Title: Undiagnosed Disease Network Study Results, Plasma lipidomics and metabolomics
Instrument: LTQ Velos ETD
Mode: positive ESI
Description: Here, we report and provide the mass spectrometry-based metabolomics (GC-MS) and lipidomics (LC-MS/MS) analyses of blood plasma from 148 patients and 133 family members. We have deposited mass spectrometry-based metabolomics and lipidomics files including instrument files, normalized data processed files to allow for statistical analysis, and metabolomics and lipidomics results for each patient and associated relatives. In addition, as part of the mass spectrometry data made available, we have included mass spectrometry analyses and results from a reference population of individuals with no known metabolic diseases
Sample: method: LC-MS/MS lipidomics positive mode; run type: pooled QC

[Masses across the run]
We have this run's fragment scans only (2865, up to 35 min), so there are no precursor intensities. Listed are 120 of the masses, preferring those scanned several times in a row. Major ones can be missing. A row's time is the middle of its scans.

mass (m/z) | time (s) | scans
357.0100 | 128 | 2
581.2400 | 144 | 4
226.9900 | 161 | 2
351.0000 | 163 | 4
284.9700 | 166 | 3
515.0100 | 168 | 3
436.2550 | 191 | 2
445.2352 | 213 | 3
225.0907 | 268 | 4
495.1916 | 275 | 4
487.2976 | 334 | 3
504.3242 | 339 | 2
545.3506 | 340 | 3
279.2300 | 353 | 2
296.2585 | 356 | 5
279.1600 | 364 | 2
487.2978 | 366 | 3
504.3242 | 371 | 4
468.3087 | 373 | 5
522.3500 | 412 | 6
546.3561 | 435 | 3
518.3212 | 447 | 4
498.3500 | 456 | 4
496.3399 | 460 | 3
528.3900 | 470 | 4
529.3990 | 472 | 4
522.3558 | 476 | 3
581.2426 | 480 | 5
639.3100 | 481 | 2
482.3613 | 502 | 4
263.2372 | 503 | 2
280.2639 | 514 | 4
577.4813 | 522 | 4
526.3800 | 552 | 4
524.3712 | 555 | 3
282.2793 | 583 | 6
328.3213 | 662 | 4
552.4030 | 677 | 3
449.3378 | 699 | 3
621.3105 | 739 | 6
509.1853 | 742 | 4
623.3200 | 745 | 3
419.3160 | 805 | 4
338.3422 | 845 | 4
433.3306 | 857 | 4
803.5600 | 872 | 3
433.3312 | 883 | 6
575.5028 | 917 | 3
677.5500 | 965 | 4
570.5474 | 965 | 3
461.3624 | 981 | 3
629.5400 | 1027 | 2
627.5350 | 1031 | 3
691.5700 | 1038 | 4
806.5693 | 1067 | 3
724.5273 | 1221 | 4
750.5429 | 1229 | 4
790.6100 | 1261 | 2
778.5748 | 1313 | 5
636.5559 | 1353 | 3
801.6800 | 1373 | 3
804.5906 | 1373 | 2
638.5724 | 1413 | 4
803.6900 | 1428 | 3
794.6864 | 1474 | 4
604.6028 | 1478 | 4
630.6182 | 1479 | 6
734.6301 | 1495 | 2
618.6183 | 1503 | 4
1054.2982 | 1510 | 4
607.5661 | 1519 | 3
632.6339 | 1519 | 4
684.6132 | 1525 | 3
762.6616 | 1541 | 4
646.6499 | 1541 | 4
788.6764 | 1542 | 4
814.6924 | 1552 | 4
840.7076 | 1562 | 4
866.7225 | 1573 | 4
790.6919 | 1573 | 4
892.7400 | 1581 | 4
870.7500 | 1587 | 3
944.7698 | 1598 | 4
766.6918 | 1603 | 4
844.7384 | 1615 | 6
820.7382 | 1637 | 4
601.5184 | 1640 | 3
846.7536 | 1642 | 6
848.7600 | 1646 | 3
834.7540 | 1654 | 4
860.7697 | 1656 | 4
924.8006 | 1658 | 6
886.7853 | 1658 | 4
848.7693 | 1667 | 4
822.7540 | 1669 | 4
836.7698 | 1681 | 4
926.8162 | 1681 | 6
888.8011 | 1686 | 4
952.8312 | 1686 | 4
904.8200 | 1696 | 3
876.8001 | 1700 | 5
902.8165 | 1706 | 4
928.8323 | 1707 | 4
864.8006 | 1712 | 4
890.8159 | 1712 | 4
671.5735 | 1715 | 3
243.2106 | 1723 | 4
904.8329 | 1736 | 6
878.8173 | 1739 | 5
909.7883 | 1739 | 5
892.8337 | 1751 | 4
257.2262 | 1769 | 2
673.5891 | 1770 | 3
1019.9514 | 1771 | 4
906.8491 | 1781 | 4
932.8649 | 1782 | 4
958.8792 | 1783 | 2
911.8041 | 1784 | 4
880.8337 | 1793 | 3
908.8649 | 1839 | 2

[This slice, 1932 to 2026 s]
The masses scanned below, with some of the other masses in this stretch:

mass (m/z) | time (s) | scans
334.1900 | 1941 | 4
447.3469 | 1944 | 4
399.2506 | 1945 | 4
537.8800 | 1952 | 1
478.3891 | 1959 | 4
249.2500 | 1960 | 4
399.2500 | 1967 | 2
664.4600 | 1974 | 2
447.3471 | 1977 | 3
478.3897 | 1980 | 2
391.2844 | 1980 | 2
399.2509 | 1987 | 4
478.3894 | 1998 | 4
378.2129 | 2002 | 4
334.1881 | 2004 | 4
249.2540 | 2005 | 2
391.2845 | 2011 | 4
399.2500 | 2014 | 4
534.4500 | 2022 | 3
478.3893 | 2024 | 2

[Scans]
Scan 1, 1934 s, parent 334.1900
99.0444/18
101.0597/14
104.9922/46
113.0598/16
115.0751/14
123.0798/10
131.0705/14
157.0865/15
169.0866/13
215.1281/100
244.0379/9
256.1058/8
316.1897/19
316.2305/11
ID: Low-mass fragments fit 169.0866 C9H13O3+, 157.0865 C8H13O3+, 131.0705 C6H11O3+, 113.0598 C6H9O2+, 99.0444 C5H7O2+. Formula: undetermined. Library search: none.

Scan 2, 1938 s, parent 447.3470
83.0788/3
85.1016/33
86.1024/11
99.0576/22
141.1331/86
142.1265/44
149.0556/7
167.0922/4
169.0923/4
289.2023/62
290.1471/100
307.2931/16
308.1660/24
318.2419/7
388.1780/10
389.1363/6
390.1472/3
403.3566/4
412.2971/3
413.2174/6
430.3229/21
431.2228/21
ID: Tentative composition C28H47O4+. This scan alone may not settle the call. Some main peaks are unassigned, so the spectrum may be mixed.

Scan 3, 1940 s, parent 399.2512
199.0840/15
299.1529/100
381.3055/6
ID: The ion is C18H40O7P+. This scan alone may not settle the call. Some main peaks are unassigned, so the spectrum may be mixed.

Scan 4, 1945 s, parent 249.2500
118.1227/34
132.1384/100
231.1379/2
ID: Formula: undetermined. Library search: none.

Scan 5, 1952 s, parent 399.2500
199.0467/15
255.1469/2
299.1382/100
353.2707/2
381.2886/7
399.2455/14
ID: The ion is C18H40O7P+. This scan alone may not settle the call. Some main peaks are unassigned, so the spectrum may be mixed.

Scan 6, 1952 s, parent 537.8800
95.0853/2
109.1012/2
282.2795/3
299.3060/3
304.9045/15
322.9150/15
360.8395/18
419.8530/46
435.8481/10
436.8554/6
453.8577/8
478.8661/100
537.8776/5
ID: Likely inorganic or metal-containing ion.

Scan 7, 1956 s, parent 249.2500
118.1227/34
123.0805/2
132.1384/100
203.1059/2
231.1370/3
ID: Formula: undetermined. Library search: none.

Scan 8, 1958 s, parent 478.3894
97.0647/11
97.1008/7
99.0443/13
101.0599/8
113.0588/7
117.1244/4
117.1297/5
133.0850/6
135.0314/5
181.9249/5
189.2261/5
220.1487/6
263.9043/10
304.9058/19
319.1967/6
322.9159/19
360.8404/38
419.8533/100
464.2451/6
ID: Tentative composition C29H52NO4+. This scan alone may not settle the call. Some main peaks are unassigned, so the spectrum may be mixed.

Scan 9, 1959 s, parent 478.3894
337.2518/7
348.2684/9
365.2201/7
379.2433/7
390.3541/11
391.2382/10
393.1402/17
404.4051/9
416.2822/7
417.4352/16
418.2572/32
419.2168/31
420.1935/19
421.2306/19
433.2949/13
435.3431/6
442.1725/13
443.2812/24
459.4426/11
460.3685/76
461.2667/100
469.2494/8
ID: Tentative composition C29H52NO4+. This scan alone may not settle the call.

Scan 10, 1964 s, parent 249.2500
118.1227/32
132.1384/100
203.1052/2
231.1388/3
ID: Formula: undetermined. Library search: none.

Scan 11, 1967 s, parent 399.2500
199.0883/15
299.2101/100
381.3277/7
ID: The ion is C18H40O7P+. This scan alone may not settle the call. Some main peaks are unassigned, so the spectrum may be mixed.

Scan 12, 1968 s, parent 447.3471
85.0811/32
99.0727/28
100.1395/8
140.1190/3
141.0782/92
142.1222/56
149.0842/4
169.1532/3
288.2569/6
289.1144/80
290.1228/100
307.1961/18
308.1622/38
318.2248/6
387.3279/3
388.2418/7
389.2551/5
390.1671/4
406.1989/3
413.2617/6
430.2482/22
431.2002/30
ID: Tentative composition C28H47O4+. Some main peaks are unassigned, so the spectrum may be mixed.

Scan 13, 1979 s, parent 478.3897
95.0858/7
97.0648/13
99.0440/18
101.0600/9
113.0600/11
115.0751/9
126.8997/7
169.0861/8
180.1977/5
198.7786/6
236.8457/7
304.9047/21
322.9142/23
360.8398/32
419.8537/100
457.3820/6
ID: Tentative composition C29H52NO4+. This scan alone may not settle the call.

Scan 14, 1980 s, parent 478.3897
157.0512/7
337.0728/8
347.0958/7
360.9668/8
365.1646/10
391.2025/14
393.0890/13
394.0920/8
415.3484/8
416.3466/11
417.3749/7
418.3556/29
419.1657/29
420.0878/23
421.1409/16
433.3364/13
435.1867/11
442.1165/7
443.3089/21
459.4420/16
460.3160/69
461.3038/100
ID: Tentative composition C29H52NO4+. This scan alone may not settle the call.

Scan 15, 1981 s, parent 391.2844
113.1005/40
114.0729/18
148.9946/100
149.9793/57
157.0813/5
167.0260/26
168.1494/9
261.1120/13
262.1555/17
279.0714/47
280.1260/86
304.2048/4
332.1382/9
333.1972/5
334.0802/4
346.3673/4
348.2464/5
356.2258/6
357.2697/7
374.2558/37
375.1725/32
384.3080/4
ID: The ion is C24H39O4+. This scan alone may not settle the call. Some main peaks are unassigned, so the spectrum may be mixed.

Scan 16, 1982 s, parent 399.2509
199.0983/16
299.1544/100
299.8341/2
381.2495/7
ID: The ion is C18H40O7P+. This scan alone may not settle the call. Some main peaks are unassigned, so the spectrum may be mixed.

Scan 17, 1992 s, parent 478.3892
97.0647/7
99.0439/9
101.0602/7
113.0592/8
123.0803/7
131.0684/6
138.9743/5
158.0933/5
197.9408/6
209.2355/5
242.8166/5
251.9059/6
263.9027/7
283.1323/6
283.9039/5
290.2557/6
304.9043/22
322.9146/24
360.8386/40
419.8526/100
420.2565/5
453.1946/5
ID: Tentative composition C29H52NO4+. This scan alone may not settle the call. Some main peaks are unassigned, so the spectrum may be mixed.

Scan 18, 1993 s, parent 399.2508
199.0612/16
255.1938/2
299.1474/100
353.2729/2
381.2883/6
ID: The ion is C18H40O7P+. This scan alone may not settle the call. Some main peaks are unassigned, so the spectrum may be mixed.

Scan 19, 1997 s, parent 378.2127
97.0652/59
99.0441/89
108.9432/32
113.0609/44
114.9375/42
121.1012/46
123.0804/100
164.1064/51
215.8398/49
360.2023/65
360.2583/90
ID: Tentative composition C17H32NO8+. This spectrum alone may not be enough to confirm it.
Peaks: 360.2023 C17H30NO7+ loss of H2O; 164.1064 C10H14NO+; 123.0804 C8H11O+; 121.1012 C9H13+; 99.0441 C5H7O2+; 97.0652 C6H9O+

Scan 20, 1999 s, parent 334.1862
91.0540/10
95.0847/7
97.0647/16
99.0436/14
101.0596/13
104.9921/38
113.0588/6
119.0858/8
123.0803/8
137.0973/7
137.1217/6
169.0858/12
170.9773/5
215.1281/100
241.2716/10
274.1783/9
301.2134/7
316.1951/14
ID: Low-mass fragments fit 119.0858 C9H11+, 95.0847 C7H11+, 91.0540 C7H7+. Formula: undetermined. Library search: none.

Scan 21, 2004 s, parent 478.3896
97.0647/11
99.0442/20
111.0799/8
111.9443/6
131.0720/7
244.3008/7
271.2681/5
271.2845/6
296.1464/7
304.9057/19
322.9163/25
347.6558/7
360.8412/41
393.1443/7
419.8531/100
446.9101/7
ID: Tentative composition C29H52NO4+. This scan alone may not settle the call. Some main peaks are unassigned, so the spectrum may be mixed.

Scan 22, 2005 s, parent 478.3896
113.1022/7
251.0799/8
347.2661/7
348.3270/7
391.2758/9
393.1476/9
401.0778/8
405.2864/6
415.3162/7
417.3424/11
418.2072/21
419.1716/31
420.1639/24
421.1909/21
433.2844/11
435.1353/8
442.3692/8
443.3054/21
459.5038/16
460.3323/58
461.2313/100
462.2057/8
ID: Tentative composition C29H52NO4+. This scan alone may not settle the call.

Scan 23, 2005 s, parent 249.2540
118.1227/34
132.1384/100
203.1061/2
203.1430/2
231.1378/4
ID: Low-mass fragments fit 132.1384 C7H18NO+, 118.1227 C6H16NO+. Formula: undetermined. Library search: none.

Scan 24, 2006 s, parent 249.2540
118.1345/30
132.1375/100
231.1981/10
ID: Low-mass fragments fit 132.1375 C7H18NO+. Formula: undetermined. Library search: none.

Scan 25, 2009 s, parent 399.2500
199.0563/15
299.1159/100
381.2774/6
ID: The ion is C18H40O7P+. This scan alone may not settle the call. Some main peaks are unassigned, so the spectrum may be mixed.

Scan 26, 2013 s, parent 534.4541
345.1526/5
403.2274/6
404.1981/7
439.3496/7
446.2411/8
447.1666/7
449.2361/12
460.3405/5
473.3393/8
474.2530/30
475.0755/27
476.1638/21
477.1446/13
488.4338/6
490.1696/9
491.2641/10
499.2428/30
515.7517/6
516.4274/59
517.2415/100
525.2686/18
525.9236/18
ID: Tentative composition C33H60NO4+. This scan alone may not settle the call.

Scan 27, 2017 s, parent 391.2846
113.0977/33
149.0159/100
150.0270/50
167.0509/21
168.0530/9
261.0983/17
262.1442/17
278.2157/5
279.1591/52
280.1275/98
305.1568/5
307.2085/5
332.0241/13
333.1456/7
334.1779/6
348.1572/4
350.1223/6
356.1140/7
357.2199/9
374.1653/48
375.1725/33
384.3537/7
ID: Tentative composition C24H39O4+. Some main peaks are unassigned, so the spectrum may be mixed.

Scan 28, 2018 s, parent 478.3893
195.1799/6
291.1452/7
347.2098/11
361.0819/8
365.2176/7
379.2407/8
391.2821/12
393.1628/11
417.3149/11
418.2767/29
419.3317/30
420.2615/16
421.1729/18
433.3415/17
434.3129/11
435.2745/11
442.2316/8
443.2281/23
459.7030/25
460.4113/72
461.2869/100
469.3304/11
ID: Tentative composition C29H52NO4+. This scan alone may not settle the call.

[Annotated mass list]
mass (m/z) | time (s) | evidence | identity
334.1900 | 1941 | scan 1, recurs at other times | unknown (perhaps background, or a peak's tail)
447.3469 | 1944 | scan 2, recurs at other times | tentatively C28H47O4+ (the spectrum may be mixed) (perhaps background, or a peak's tail)
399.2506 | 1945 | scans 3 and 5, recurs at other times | probably C18H40O7P+ (the spectrum may be mixed) (perhaps background, or a peak's tail)
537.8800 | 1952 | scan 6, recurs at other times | probably an inorganic or metal-containing ion (perhaps background, or a peak's tail)
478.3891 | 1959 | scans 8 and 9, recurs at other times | tentatively C29H52NO4+ (the spectrum may be mixed) (perhaps background, or a peak's tail)
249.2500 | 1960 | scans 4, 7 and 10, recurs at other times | unknown (perhaps background, or a peak's tail)
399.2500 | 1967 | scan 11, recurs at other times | probably C18H40O7P+ (the spectrum may be mixed) (perhaps background, or a peak's tail)
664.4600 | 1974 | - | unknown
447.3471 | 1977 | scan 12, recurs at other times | tentatively C28H47O4+ (the spectrum may be mixed) (perhaps background, or a peak's tail)
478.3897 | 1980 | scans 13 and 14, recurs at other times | tentatively C29H52NO4+ (perhaps background, or a peak's tail)
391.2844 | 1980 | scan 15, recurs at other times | probably C24H39O4+ (the spectrum may be mixed) (perhaps background, or a peak's tail)
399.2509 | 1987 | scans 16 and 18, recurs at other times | probably C18H40O7P+ (the spectrum may be mixed) (perhaps background, or a peak's tail)
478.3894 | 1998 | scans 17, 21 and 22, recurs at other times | tentatively C29H52NO4+ (the spectrum may be mixed) (perhaps background, or a peak's tail)
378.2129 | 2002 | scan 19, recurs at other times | tentatively C17H32NO8+ (perhaps background, or a peak's tail)
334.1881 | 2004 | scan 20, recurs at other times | unknown (perhaps background, or a peak's tail)
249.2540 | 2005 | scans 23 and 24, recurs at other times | unknown (perhaps background, or a peak's tail)
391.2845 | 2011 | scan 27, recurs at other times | tentatively C24H39O4+ (the spectrum may be mixed) (perhaps background, or a peak's tail)
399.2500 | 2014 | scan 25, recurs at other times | probably C18H40O7P+ (the spectrum may be mixed) (perhaps background, or a peak's tail)
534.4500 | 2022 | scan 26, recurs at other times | tentatively C33H60NO4+ (perhaps background, or a peak's tail)
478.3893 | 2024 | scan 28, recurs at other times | tentatively C29H52NO4+ (perhaps background, or a peak's tail)